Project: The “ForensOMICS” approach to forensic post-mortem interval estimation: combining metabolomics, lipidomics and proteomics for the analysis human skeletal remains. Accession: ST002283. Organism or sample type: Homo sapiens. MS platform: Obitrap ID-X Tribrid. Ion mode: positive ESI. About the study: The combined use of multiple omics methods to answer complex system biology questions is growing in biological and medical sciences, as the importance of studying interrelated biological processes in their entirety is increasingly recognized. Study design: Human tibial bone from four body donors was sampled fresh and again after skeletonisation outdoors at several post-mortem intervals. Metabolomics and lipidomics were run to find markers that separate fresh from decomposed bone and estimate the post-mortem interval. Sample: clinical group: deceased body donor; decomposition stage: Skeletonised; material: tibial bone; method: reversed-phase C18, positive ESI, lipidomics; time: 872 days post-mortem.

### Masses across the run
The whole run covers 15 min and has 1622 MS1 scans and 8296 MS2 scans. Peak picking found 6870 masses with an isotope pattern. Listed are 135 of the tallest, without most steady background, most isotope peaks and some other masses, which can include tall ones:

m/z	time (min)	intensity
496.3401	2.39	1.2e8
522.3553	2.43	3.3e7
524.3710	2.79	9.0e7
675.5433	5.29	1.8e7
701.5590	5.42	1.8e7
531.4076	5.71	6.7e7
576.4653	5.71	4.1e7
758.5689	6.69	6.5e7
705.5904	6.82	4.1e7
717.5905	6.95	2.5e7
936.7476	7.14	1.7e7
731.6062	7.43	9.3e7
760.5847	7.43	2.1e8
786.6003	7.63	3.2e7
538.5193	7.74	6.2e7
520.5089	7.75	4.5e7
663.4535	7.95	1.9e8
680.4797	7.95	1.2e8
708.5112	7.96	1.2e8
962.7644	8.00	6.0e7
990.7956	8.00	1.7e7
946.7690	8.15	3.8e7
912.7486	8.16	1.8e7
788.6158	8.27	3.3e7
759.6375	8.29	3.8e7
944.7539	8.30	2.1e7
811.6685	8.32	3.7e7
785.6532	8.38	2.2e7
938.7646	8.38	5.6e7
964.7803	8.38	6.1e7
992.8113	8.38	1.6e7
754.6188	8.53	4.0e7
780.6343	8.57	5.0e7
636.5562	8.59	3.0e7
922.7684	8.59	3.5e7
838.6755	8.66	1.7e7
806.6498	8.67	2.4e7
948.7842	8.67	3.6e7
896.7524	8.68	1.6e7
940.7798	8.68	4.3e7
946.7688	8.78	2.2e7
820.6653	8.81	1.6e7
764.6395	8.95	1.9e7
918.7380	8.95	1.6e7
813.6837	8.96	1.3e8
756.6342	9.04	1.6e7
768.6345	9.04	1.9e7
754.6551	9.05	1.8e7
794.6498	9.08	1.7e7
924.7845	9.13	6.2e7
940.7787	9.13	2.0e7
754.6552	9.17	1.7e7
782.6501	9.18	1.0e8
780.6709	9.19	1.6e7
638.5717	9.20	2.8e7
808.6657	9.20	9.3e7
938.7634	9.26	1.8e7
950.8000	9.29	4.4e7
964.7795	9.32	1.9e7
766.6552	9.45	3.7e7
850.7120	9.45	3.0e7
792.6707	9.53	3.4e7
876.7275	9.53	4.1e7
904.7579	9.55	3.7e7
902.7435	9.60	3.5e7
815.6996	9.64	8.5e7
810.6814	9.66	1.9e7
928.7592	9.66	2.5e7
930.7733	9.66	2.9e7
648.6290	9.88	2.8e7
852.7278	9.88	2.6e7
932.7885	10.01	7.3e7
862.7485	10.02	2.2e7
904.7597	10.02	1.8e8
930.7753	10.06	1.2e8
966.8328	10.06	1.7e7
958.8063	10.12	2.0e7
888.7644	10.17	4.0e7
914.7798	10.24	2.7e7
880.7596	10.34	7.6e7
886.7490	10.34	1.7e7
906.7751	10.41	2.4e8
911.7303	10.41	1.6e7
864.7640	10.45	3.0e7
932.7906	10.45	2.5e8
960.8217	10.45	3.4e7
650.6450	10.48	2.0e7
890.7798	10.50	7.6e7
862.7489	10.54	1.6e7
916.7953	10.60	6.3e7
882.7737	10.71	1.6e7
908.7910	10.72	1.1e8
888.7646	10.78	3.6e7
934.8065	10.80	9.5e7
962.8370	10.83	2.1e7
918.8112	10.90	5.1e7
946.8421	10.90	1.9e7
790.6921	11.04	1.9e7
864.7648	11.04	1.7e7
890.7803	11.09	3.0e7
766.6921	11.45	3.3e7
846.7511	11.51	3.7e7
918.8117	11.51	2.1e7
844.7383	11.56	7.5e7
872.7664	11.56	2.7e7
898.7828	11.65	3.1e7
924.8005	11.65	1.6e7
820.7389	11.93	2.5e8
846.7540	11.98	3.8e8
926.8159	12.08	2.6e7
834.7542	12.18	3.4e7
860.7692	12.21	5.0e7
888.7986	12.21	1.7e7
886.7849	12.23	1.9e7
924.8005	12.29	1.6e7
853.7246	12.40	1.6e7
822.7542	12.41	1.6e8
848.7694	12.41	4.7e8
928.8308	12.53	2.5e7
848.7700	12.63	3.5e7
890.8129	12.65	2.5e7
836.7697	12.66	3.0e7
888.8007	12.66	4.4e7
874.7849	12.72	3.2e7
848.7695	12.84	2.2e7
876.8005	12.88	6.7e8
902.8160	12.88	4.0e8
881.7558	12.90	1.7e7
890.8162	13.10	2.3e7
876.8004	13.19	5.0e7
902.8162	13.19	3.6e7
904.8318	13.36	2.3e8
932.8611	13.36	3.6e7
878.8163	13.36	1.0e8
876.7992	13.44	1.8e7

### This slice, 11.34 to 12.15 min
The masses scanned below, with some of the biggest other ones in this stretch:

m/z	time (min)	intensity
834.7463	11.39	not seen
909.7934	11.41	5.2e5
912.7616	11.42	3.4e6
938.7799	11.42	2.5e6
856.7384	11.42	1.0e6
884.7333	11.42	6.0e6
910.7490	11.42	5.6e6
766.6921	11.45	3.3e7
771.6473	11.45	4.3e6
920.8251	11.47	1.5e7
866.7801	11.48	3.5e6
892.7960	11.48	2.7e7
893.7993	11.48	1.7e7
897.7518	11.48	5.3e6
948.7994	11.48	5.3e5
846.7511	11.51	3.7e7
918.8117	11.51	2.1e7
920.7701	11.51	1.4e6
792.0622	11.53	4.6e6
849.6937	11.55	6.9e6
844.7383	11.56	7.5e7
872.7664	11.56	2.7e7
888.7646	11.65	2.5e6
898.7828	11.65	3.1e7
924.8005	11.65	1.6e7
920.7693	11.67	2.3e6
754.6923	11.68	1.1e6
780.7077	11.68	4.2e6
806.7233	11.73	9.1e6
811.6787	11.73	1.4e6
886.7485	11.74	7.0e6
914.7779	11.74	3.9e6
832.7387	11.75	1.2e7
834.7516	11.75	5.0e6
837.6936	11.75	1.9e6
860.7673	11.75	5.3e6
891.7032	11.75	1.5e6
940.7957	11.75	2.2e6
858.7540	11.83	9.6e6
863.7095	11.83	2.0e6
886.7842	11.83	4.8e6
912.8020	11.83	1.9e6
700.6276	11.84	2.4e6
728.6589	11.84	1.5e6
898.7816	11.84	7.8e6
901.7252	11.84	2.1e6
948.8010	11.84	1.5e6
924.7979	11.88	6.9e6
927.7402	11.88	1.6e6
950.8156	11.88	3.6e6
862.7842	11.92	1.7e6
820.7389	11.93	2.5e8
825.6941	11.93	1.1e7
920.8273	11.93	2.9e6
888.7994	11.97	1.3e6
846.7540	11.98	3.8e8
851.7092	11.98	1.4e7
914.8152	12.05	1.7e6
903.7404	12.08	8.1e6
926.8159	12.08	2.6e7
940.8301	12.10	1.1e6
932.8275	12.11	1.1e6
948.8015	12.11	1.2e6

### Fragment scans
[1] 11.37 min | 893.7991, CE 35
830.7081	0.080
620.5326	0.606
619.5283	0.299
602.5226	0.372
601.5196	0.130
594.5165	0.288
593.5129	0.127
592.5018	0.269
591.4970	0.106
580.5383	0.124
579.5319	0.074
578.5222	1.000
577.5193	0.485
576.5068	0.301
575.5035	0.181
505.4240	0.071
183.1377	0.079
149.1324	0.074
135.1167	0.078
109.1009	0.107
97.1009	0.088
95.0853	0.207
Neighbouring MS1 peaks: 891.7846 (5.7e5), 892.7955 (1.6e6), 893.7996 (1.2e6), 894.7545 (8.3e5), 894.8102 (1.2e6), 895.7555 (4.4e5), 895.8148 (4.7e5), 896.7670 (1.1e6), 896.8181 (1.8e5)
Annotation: Composition C55H106NO7+; not identified further. What was isolated is the M+1 isotope of that ion.

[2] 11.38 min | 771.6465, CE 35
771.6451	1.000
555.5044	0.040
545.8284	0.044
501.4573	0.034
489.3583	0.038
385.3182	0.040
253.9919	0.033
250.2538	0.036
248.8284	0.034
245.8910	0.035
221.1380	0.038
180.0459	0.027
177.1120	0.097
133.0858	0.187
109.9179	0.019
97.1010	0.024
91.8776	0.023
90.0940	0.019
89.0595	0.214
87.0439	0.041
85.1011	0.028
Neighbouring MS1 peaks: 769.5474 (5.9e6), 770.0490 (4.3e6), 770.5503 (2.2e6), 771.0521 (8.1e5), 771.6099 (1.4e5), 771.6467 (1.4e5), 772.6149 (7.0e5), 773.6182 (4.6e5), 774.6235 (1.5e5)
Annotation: Likely formula C47H88O6 ([M+Na]+, ion C47H88NaO6+). (p = 0.84) Class: Glycerolipids. This scan alone may not settle the call. The spectrum may be mixed.
Peaks: m/z 85.1011 C6H13+; m/z 87.0439 C4H7O2+; m/z 97.1010 C7H13+; m/z 771.6451 C47H88NaO6+ (precursor)

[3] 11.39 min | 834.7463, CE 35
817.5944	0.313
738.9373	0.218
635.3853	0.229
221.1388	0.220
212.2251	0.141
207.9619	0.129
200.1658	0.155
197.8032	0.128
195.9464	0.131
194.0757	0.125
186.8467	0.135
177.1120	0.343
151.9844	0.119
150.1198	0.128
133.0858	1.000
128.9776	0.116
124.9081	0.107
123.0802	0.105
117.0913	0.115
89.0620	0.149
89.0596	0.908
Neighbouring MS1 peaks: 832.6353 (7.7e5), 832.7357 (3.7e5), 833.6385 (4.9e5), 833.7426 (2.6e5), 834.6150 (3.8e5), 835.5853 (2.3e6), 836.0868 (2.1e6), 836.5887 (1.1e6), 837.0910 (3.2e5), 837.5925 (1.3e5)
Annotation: Tentative composition C52H98NO6+.

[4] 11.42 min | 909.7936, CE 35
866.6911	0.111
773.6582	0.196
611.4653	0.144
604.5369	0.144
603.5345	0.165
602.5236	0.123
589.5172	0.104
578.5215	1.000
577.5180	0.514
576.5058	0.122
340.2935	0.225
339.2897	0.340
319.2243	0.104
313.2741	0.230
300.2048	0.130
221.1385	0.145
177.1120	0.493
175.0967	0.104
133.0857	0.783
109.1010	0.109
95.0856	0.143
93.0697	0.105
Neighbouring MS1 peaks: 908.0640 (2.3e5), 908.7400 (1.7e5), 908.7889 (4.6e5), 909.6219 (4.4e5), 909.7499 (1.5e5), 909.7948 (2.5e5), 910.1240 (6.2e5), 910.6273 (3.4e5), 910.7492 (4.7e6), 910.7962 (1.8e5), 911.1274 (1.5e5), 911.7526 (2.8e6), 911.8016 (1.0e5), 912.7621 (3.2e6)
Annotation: Tentative composition C59H105O6+. This scan alone may not settle the call. (p = 0.72) The spectrum may be mixed.
Peaks: m/z 93.0697 C7H9+; m/z 95.0856 C7H11+; m/z 109.1010 C8H13+; m/z 175.0967 C8H15O4+; m/z 313.2741 C19H37O3+; m/z 339.2897 C21H39O3+; m/z 577.5180 C37H69O4+; m/z 589.5172 C38H69O4+; m/z 602.5236 C39H70O4+•; m/z 603.5345 C39H71O4+; m/z 611.4653 C39H63O5+

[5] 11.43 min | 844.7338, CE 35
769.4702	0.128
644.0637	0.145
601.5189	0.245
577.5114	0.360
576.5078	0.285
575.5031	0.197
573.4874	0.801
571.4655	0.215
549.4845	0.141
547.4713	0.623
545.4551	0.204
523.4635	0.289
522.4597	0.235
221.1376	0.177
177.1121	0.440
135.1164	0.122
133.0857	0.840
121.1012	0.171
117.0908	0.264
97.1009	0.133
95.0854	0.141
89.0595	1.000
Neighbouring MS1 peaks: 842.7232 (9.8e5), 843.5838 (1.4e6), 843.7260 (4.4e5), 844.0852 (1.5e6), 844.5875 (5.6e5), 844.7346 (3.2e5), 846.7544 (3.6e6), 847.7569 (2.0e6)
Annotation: Likely formula C53H94O6 ([M+NH4]+, ion C53H98NO6+). (p = 0.88) Class: Glycerolipids. This scan alone may not settle the call. The spectrum may be mixed.
Peaks: m/z 95.0854 C7H11+; m/z 97.1009 C7H13+; m/z 117.0908 C6H13O2+; m/z 545.4551 C35H61O4+; m/z 547.4713 C35H63O4+; m/z 549.4845 C35H65O4+; m/z 573.4874 C37H65O4+; m/z 575.5031 C37H67O4+; m/z 576.5078 C37H68O4+•; m/z 601.5189 C39H69O4+

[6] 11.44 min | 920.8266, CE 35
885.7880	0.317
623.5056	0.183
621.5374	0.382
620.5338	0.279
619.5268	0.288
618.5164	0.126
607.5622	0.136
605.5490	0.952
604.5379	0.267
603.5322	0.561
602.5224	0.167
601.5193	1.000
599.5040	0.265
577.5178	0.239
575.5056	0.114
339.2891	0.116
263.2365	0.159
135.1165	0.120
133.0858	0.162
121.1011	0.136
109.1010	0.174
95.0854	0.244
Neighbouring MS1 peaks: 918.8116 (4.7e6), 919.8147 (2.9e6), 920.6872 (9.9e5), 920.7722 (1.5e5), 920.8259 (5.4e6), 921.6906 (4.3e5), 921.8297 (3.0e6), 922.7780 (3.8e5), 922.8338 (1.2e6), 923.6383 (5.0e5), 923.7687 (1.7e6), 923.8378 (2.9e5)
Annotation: Composition C57H110NO7+; not identified further. (p = 0.92). Class: Glycerolipids.
Peaks: m/z 95.0854 C7H11+; m/z 109.1010 C8H13+; m/z 263.2365 C18H31O+; m/z 339.2891 C21H39O3+; m/z 577.5178 C37H69O4+; m/z 603.5322 C39H71O4+; m/z 605.5490 C39H73O4+; m/z 607.5622 C39H75O4+; m/z 619.5268 C39H71O5+; m/z 620.5338 C39H72O5+•; m/z 885.7880 C57H105O6+ (loss of H2O + NH3)

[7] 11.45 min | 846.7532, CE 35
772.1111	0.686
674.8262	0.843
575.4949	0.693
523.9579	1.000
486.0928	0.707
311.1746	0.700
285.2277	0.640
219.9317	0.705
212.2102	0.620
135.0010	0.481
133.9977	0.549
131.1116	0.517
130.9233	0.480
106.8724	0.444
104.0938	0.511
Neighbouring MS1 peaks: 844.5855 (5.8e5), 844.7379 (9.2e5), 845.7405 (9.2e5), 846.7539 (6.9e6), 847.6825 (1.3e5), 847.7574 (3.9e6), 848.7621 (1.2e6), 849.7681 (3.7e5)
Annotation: Composition C53H100NO6+; not identified further. This scan alone may not settle the call. Some main peaks are unassigned, so the spectrum may be mixed.

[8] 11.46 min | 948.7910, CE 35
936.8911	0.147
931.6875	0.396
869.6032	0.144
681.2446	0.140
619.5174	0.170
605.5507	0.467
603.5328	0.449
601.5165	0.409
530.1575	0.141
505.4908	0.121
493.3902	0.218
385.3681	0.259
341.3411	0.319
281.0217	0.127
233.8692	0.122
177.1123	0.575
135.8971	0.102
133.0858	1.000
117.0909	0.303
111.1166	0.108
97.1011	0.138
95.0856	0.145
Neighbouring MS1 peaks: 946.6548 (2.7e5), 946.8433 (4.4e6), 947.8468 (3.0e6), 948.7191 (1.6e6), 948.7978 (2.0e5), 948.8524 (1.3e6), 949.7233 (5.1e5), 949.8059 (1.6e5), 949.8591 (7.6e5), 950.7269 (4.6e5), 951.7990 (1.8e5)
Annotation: Tentative composition C61H104NO6+. What was isolated is the M+2 isotope of that ion. (p = 0.77) The spectrum may be mixed.

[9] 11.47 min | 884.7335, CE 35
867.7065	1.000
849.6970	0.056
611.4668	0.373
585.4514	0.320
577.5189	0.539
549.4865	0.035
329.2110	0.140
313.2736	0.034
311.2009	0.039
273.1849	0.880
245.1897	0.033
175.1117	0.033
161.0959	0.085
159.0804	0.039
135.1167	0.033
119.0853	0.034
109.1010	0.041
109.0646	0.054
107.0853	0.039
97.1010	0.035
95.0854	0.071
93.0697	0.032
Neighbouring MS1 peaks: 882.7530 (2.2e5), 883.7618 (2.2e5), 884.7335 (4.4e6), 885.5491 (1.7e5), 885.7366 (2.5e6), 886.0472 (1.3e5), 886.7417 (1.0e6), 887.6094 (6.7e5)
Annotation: Tentative composition C55H98NO7+.
Peaks: m/z 95.0854 C7H11+; m/z 109.0646 C7H9O+; m/z 109.1010 C8H13+; m/z 161.0959 C11H13O+; m/z 273.1849 C18H25O2+; m/z 329.2110 C21H29O3+; m/z 577.5189 C37H69O4+; m/z 585.4514 C37H61O5+; m/z 611.4668 C39H63O5+; m/z 849.6970 C55H93O6+ (loss of H2O + NH3); m/z 867.7065 C55H95O7+ (loss of NH3)

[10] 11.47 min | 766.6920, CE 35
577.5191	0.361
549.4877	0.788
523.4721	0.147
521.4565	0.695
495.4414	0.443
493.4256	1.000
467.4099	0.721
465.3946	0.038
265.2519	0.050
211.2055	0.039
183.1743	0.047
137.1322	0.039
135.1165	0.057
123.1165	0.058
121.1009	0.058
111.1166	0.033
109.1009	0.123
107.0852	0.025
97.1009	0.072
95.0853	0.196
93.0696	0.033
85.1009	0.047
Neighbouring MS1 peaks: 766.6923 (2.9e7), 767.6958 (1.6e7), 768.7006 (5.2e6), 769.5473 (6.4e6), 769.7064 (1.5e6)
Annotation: Comes out with scan 2, and together they fit one molecule, C47H88O6, as [M+Na]+ there and [M+NH4]+ here. [M+NH4]+ of TG 44:1, C47H88O6 (rule-based lipid annotation). Only the total of carbons and double bonds is known.
Peaks: m/z 85.1009 C6H13+; m/z 95.0853 C7H11+; m/z 97.1009 C7H13+; m/z 109.1009 C8H13+; m/z 123.1165 C9H15+; m/z 183.1743 C12H23O+; m/z 265.2519 C18H33O+; m/z 467.4099 C29H55O4+; m/z 493.4256 C31H57O4+; m/z 495.4414 C31H59O4+; m/z 521.4565 C33H61O4+; m/z 523.4721 C33H63O4+; m/z 549.4877 C35H65O4+; m/z 577.5191 C37H69O4+ (loss of C10H23NO2)

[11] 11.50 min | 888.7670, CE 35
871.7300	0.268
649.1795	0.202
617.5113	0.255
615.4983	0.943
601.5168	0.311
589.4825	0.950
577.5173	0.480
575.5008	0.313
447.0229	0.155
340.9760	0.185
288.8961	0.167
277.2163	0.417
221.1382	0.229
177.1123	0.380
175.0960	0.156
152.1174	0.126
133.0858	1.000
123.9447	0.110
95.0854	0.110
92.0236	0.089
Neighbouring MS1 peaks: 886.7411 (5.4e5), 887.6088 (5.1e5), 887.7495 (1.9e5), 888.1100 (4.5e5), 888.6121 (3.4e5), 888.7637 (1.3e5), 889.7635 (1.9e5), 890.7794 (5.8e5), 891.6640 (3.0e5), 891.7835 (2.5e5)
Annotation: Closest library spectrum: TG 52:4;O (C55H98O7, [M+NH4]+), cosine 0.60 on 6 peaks; too weak to name it. No confident formula. By mass alone: 152.1174 C8H14N3+, 95.0854 C7H11+, 92.0236 C4H2N3+. The spectrum may be mixed.

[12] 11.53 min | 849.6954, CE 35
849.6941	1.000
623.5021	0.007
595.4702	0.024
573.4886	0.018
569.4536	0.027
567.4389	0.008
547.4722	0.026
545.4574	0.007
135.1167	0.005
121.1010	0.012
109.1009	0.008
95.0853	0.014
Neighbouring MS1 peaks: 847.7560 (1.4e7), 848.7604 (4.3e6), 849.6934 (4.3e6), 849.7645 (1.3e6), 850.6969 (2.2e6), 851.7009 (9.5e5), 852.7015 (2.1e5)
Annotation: Appears at about the same time as scan 5, and together they fit one molecule, C53H94O6, as [M+NH4]+ there and [M+Na]+ here. The ion is then C53H94NaO6+.
Peaks: m/z 95.0853 C7H11+; m/z 109.1009 C8H13+; m/z 545.4574 C35H61O4+; m/z 547.4722 C35H63O4+; m/z 573.4886 C37H65O4+; m/z 849.6941 C53H94NaO6+ (precursor)

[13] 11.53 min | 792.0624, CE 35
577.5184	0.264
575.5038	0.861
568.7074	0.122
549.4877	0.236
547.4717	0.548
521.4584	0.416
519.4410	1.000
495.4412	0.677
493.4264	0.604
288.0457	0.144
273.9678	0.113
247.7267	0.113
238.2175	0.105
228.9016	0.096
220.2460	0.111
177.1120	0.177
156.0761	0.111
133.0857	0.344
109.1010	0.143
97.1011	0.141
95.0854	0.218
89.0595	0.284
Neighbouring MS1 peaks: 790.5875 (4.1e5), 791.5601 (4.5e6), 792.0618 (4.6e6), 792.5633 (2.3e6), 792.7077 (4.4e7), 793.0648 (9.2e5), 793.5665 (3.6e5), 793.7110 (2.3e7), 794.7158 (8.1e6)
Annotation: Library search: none. No confident formula. By mass alone: 156.0761 C6H10N3O2+, 109.1010 C8H13+, 97.1011 C7H13+, 95.0854 C7H11+, 89.0595 C4H9O2+. The spectrum may be mixed.

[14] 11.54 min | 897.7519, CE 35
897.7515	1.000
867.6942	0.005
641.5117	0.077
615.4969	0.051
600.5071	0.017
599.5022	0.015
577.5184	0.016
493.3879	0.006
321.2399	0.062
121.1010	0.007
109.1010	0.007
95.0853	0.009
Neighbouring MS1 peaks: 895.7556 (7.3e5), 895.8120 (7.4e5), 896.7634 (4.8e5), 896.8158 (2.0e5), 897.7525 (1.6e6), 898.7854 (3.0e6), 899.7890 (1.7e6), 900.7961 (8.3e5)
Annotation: Tentative composition C55H102NaO7+.
Peaks: m/z 95.0853 C7H11+; m/z 109.1010 C8H13+; m/z 321.2399 C18H34NaO3+; m/z 493.3879 C30H53O5+; m/z 577.5184 C37H69O4+; m/z 641.5117 C39H70NaO5+; m/z 897.7515 C55H102NaO7+ (precursor)

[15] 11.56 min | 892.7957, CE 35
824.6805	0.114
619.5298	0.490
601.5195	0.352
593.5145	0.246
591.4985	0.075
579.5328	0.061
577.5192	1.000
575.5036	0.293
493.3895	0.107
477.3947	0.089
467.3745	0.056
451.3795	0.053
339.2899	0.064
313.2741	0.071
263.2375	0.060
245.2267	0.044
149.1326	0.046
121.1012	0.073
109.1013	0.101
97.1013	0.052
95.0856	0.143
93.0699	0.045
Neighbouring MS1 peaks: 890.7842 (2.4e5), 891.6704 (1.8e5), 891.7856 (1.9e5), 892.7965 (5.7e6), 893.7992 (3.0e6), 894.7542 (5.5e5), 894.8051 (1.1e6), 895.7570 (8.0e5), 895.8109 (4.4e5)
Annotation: Likely formula C55H102O7 ([M+NH4]+, ion C55H106NO7+). (p = 0.96). Class: Glycerolipids.
Peaks: m/z 93.0699 C7H9+; m/z 95.0856 C7H11+; m/z 97.1013 C7H13+; m/z 109.1013 C8H13+; m/z 149.1326 C11H17+; m/z 245.2267 C18H29+; m/z 263.2375 C18H31O+; m/z 313.2741 C19H37O3+; m/z 339.2899 C21H39O3+; m/z 477.3947 C30H53O4+; m/z 493.3895 C30H53O5+; m/z 575.5036 C37H67O4+; m/z 577.5192 C37H69O4+; m/z 579.5328 C37H71O4+; m/z 591.4985 C37H67O5+; m/z 593.5145 C37H69O5+; m/z 619.5298 C39H71O5+

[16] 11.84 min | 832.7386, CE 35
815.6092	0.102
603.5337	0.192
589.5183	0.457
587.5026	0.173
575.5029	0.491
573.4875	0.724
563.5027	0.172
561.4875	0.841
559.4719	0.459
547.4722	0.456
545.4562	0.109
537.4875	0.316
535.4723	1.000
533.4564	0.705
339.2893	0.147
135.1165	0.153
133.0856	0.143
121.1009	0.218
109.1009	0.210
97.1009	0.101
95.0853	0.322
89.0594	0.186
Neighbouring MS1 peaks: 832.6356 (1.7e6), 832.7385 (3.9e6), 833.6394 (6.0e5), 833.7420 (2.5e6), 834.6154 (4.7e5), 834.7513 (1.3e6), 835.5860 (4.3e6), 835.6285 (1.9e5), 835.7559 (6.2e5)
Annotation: Level 3: TG 49:3 | C52H94O6 | [M+NH4]+. Only the total of carbons and double bonds is known.
Peaks: m/z 95.0853 C7H11+; m/z 97.1009 C7H13+; m/z 109.1009 C8H13+; m/z 339.2893 C21H39O3+; m/z 533.4564 C34H61O4+; m/z 535.4723 C34H63O4+; m/z 537.4875 C34H65O4+; m/z 545.4562 C35H61O4+; m/z 547.4722 C35H63O4+; m/z 559.4719 C36H63O4+; m/z 561.4875 C36H65O4+; m/z 563.5027 C36H67O4+; m/z 573.4875 C37H65O4+; m/z 575.5029 C37H67O4+; m/z 587.5026 C38H67O4+; m/z 589.5183 C38H69O4+; m/z 603.5337 C39H71O4+

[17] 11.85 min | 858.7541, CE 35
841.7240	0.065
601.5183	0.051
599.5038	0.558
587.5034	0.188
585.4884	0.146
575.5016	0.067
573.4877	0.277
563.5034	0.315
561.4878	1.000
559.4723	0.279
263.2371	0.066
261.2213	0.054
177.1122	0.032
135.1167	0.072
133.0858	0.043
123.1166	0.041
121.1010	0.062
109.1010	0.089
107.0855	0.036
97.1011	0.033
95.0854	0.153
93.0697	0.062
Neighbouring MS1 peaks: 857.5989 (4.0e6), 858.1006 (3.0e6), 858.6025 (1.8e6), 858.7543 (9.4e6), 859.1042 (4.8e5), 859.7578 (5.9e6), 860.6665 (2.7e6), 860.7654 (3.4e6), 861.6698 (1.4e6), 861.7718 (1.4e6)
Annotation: [M+NH4]+ of TG 51:4, C54H96O6 (rule-based lipid annotation).
Peaks: m/z 93.0697 C7H9+; m/z 95.0854 C7H11+; m/z 109.1010 C8H13+; m/z 123.1166 C9H15+; m/z 261.2213 C18H29O+; m/z 263.2371 C18H31O+; m/z 559.4723 C36H63O4+; m/z 561.4878 C36H65O4+; m/z 563.5034 C36H67O4+; m/z 573.4877 C37H65O4+; m/z 575.5016 C37H67O4+; m/z 585.4884 C38H65O4+; m/z 587.5034 C38H67O4+; m/z 599.5038 C39H67O4+; m/z 601.5183 C39H69O4+; m/z 841.7240 C54H97O6+ (loss of NH3)

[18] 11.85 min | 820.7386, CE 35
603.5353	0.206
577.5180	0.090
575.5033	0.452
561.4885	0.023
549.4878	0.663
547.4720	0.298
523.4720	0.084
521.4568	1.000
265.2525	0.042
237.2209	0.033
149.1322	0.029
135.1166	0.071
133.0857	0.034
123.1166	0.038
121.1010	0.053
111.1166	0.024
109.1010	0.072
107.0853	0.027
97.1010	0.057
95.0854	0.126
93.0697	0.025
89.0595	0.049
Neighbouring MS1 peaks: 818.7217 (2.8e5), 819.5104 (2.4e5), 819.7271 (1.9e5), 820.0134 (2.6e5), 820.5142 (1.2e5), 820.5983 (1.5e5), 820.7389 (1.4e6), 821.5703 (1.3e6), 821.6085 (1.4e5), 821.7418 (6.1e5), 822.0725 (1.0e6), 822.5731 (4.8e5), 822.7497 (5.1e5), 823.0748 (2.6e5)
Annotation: triacylglycerol; TG 48:2; C51H94O6; [M+NH4]+. Sum composition; the individual chains are not resolved.
Peaks: m/z 95.0854 C7H11+; m/z 97.1010 C7H13+; m/z 109.1010 C8H13+; m/z 265.2525 C18H33O+; m/z 521.4568 C33H61O4+; m/z 523.4720 C33H63O4+; m/z 547.4720 C35H63O4+; m/z 549.4878 C35H65O4+; m/z 575.5033 C37H67O4+; m/z 577.5180 C37H69O4+; m/z 603.5353 C39H71O4+

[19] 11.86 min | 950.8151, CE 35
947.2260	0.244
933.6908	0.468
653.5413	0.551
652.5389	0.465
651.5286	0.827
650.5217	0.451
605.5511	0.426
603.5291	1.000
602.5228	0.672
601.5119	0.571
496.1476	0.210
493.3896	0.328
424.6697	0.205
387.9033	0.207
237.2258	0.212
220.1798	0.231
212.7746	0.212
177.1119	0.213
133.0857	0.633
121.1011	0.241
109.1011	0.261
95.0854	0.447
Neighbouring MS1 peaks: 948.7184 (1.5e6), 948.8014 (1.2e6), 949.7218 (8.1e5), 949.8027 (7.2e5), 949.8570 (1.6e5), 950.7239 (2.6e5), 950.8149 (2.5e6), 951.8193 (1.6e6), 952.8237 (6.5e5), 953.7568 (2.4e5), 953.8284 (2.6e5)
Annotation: Lipid: TG 58:7 (C61H104O6, [M+NH4]+). Only the total of carbons and double bonds is known.
Peaks: m/z 95.0854 C7H11+; m/z 109.1011 C8H13+; m/z 493.3896 C30H53O5+; m/z 605.5511 C39H73O4+; m/z 652.5389 C43H72O4+•

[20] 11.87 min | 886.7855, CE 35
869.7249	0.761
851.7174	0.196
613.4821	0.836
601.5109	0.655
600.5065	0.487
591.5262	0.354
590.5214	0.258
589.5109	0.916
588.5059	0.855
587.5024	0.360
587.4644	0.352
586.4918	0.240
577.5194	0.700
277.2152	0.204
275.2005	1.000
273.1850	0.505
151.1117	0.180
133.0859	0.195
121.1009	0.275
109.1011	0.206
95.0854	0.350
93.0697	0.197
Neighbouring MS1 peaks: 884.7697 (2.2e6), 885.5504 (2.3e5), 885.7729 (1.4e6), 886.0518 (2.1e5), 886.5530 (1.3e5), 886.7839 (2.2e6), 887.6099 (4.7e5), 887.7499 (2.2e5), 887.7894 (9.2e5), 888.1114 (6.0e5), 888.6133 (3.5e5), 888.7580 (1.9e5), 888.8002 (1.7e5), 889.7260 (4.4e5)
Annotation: Level 3: TG 53:4 | C56H100O6 | [M+NH4]+.
Peaks: m/z 93.0697 C7H9+; m/z 95.0854 C7H11+; m/z 109.1011 C8H13+; m/z 151.1117 C10H15O+; m/z 273.1850 C18H25O2+; m/z 275.2005 C18H27O2+; m/z 277.2152 C18H29O2+; m/z 577.5194 C37H69O4+; m/z 586.4918 C38H66O4+•; m/z 587.4644 C37H63O5+; m/z 587.5024 C38H67O4+

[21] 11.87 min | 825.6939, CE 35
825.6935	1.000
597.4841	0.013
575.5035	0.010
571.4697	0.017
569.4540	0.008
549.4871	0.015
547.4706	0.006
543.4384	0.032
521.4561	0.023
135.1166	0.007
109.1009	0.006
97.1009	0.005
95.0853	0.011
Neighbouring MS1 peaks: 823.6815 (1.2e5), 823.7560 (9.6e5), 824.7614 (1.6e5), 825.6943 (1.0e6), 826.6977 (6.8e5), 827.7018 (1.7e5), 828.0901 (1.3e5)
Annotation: Comes out with scan 18, and together they fit one molecule, C51H94O6, as [M+NH4]+ there and [M+Na]+ here. That would make the ion C51H94NaO6+.
Peaks: m/z 95.0853 C7H11+; m/z 97.1009 C7H13+; m/z 109.1009 C8H13+; m/z 521.4561 C33H61O4+; m/z 549.4871 C35H65O4+; m/z 569.4540 C35H62NaO4+; m/z 575.5035 C37H67O4+; m/z 597.4841 C37H66NaO4+; m/z 825.6935 C51H94NaO6+ (precursor)

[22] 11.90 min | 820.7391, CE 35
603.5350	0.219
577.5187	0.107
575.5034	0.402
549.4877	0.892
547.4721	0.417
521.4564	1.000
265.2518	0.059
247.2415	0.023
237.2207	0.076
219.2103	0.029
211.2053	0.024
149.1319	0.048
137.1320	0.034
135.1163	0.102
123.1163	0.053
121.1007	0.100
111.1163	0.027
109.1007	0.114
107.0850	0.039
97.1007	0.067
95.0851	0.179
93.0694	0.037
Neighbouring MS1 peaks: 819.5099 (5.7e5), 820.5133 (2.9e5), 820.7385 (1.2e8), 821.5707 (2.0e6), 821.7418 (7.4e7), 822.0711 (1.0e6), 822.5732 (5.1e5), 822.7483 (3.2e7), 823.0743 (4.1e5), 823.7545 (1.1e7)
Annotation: [M+NH4]+ of TG 48:2, C51H94O6 (rule-based lipid annotation). Sum composition; the individual chains are not resolved.
Peaks: m/z 95.0851 C7H11+; m/z 97.1007 C7H13+; m/z 109.1007 C8H13+; m/z 123.1163 C9H15+; m/z 149.1319 C11H17+; m/z 237.2207 C16H29O+; m/z 265.2518 C18H33O+; m/z 521.4564 C33H61O4+; m/z 547.4721 C35H63O4+; m/z 549.4877 C35H65O4+; m/z 575.5034 C37H67O4+; m/z 577.5187 C37H69O4+; m/z 603.5350 C39H71O4+

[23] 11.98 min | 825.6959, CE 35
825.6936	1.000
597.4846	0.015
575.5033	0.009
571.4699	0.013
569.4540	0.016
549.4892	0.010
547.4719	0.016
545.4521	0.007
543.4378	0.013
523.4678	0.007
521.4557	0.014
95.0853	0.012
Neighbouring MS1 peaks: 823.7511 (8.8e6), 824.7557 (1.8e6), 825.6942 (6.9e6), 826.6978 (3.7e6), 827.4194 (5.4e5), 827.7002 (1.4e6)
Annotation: Appears at about the same time as scan 18, and the two masses fit one molecule, C51H94O6, as [M+NH4]+ there and [M+Na]+ here. That would make the ion C51H94NaO6+.
Peaks: m/z 95.0853 C7H11+; m/z 521.4557 C33H61O4+; m/z 523.4678 C31H64NaO4+; m/z 545.4521 C33H62NaO4+; m/z 547.4719 C35H63O4+; m/z 549.4892 C35H65O4+; m/z 569.4540 C35H62NaO4+; m/z 575.5033 C37H67O4+; m/z 597.4846 C37H66NaO4+; m/z 825.6936 C51H94NaO6+ (precursor)

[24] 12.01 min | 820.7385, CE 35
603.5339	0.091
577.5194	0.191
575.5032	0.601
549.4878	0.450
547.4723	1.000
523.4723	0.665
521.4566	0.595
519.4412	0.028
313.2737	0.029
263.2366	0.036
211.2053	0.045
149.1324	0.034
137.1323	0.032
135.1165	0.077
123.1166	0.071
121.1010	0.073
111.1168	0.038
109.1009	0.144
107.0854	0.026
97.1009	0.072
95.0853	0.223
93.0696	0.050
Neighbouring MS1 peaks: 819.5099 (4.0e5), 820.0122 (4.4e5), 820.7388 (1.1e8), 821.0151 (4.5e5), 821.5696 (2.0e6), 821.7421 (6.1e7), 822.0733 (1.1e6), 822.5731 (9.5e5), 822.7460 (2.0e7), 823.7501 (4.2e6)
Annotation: Level 3: TG 48:2 | C51H94O6 | [M+NH4]+.
Peaks: m/z 93.0696 C7H9+; m/z 95.0853 C7H11+; m/z 97.1009 C7H13+; m/z 109.1009 C8H13+; m/z 123.1166 C9H15+; m/z 211.2053 C14H27O+; m/z 521.4566 C33H61O4+; m/z 523.4723 C33H63O4+; m/z 547.4723 C35H63O4+; m/z 549.4878 C35H65O4+; m/z 575.5032 C37H67O4+; m/z 577.5194 C37H69O4+; m/z 603.5339 C39H71O4+

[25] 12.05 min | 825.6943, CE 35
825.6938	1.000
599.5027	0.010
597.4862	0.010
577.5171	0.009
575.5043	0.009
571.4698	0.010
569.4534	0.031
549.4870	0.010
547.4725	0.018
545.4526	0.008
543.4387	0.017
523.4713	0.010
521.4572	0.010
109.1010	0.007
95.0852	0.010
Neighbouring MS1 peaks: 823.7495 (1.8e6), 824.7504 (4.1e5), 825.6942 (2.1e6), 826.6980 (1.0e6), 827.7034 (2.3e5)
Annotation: Comes out with scan 18, and together they fit one molecule, C51H94O6, as [M+NH4]+ there and [M+Na]+ here. That would make the ion C51H94NaO6+.
Peaks: m/z 95.0852 C7H11+; m/z 109.1010 C8H13+; m/z 521.4572 C33H61O4+; m/z 523.4713 C33H63O4+; m/z 545.4526 C33H62NaO4+; m/z 547.4725 C35H63O4+; m/z 549.4870 C35H65O4+; m/z 569.4534 C35H62NaO4+; m/z 575.5043 C37H67O4+; m/z 597.4862 C37H66NaO4+; m/z 599.5027 C39H67O4+; m/z 825.6938 C51H94NaO6+ (precursor)

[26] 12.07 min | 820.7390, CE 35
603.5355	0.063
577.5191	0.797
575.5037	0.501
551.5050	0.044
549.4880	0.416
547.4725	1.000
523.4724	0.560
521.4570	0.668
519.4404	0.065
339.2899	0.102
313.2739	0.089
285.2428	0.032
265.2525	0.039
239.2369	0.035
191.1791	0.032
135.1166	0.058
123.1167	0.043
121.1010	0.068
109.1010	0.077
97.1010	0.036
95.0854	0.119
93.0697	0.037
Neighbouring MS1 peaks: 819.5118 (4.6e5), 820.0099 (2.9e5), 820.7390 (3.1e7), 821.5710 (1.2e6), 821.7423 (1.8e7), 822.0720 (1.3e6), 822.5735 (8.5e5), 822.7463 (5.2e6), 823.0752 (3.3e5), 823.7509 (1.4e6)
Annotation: triacylglycerol; TG 48:2; C51H94O6; [M+NH4]+. Only the total of carbons and double bonds is known.
Peaks: m/z 95.0854 C7H11+; m/z 109.1010 C8H13+; m/z 123.1167 C9H15+; m/z 313.2739 C19H37O3+; m/z 339.2899 C21H39O3+; m/z 519.4404 C33H59O4+; m/z 521.4570 C33H61O4+; m/z 523.4724 C33H63O4+; m/z 547.4725 C35H63O4+; m/z 549.4880 C35H65O4+; m/z 575.5037 C37H67O4+; m/z 577.5191 C37H69O4+; m/z 603.5355 C39H71O4+

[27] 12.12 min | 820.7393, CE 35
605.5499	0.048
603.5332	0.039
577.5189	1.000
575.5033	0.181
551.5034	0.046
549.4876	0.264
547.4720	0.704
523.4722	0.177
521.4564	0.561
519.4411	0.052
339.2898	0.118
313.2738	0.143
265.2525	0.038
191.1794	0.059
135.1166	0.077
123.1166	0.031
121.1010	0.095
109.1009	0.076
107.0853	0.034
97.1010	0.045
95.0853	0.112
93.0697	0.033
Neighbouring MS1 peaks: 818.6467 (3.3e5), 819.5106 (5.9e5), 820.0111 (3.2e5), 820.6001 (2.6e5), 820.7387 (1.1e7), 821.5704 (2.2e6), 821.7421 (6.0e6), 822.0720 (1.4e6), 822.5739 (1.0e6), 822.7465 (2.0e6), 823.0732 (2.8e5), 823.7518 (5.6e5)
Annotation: Level 3: TG 48:2 | C51H94O6 | [M+NH4]+.
Peaks: m/z 95.0853 C7H11+; m/z 97.1010 C7H13+; m/z 109.1009 C8H13+; m/z 191.1794 C14H23+; m/z 313.2738 C19H37O3+; m/z 339.2898 C21H39O3+; m/z 519.4411 C33H59O4+; m/z 521.4564 C33H61O4+; m/z 523.4722 C33H63O4+; m/z 547.4720 C35H63O4+; m/z 549.4876 C35H65O4+; m/z 551.5034 C35H67O4+; m/z 575.5033 C37H67O4+; m/z 577.5189 C37H69O4+; m/z 605.5499 C39H73O4+

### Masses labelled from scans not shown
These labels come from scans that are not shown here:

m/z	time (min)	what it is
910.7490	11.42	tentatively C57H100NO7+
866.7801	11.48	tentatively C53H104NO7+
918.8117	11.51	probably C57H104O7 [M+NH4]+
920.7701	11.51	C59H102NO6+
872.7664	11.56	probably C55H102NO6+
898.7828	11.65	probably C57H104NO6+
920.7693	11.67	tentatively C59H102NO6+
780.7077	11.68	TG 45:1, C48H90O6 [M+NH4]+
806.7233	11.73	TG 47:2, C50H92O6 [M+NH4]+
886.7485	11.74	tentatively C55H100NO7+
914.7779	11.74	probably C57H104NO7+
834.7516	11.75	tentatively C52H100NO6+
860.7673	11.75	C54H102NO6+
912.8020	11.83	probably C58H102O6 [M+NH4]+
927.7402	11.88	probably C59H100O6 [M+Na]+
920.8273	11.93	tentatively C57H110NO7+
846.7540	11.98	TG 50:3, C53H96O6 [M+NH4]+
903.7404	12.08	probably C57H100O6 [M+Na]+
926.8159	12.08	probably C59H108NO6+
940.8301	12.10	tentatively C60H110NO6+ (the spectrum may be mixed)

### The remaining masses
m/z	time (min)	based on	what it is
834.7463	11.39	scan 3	perhaps an isotope peak of C52H98NO6+ (not in the survey scan, so doubtful)
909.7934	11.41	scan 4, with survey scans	probably an isotope peak of 908.7889, and not the ion that its scan alone suggests
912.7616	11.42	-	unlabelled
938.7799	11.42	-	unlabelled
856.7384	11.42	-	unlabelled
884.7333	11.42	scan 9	tentatively C55H98NO7+
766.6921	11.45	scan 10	TG 44:1, C47H88O6 [M+NH4]+
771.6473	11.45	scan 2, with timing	probably [M+Na]+ of the molecule that gives 766.6921 (TG 44:1)
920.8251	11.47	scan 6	C57H110NO7+
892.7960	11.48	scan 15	probably C55H102O7 [M+NH4]+
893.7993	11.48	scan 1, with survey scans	probably an isotope peak of 892.7960
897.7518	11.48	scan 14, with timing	probably [M+Na]+ of the molecule that gives 892.7960 (C55H102O7)
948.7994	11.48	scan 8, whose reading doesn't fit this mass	unlabelled
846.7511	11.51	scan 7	probably C53H100NO6+ (the spectrum may be mixed)
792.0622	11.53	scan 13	unlabelled
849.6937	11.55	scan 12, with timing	probably [M+Na]+ of the molecule that gives 844.7383 (C53H94O6)
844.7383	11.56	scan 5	probably C53H94O6 [M+NH4]+ (the spectrum may be mixed)
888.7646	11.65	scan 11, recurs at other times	unlabelled (perhaps background, or a peak's tail)
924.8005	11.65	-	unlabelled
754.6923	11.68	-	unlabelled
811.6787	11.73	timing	probably [M+Na]+ of the molecule that gives 806.7233 (TG 47:2)
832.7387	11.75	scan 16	TG 49:3, C52H94O6 [M+NH4]+
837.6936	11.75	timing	probably [M+Na]+ of the molecule that gives 832.7387 (TG 49:3)
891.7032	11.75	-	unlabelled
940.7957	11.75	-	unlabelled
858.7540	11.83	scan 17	TG 51:4, C54H96O6 [M+NH4]+
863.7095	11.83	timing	probably [M+Na]+ of the molecule that gives 858.7540 (TG 51:4)
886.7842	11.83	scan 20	TG 53:4, C56H100O6 [M+NH4]+
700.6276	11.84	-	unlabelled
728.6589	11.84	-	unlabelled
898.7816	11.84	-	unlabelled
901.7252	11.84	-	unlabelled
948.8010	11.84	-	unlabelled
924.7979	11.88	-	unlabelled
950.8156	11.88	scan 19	TG 58:7, C61H104O6 [M+NH4]+
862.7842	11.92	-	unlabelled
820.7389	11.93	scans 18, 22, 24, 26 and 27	TG 48:2, C51H94O6 [M+NH4]+
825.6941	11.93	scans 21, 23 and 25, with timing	probably [M+Na]+ of the molecule that gives 820.7389 (TG 48:2)
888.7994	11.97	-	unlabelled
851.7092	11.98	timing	probably [M+Na]+ of the molecule that gives 846.7540 (TG 50:3)
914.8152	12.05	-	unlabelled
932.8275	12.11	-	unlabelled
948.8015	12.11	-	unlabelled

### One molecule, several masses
- At 11.45 min, 2 masses probably come from one molecule, TG 44:1 (C47H88O6): 766.6921 [M+NH4]+ and 771.6473 [M+Na]+.
- At 11.48 min, 2 masses probably come from one molecule, C55H102O7: 892.7960 [M+NH4]+ and 897.7518 [M+Na]+.
- At 11.56 min, 2 masses probably come from one molecule, C53H94O6: 844.7383 [M+NH4]+ and 849.6937 [M+Na]+.
- At 11.73 min, 2 masses probably come from one molecule, TG 47:2 (C50H92O6): 806.7233 [M+NH4]+ and 811.6787 [M+Na]+.
- At 11.75 min, 2 masses probably come from one molecule, TG 49:3 (C52H94O6): 832.7387 [M+NH4]+ and 837.6936 [M+Na]+.
- At 11.83 min, 2 masses probably come from one molecule, TG 51:4 (C54H96O6): 858.7540 [M+NH4]+ and 863.7095 [M+Na]+.
- At 11.93 min, 2 masses probably come from one molecule, TG 48:2 (C51H94O6): 820.7389 [M+NH4]+ and 825.6941 [M+Na]+.
- At 11.98 min, 2 masses probably come from one molecule, TG 50:3 (C53H96O6): 846.7540 [M+NH4]+ and 851.7092 [M+Na]+.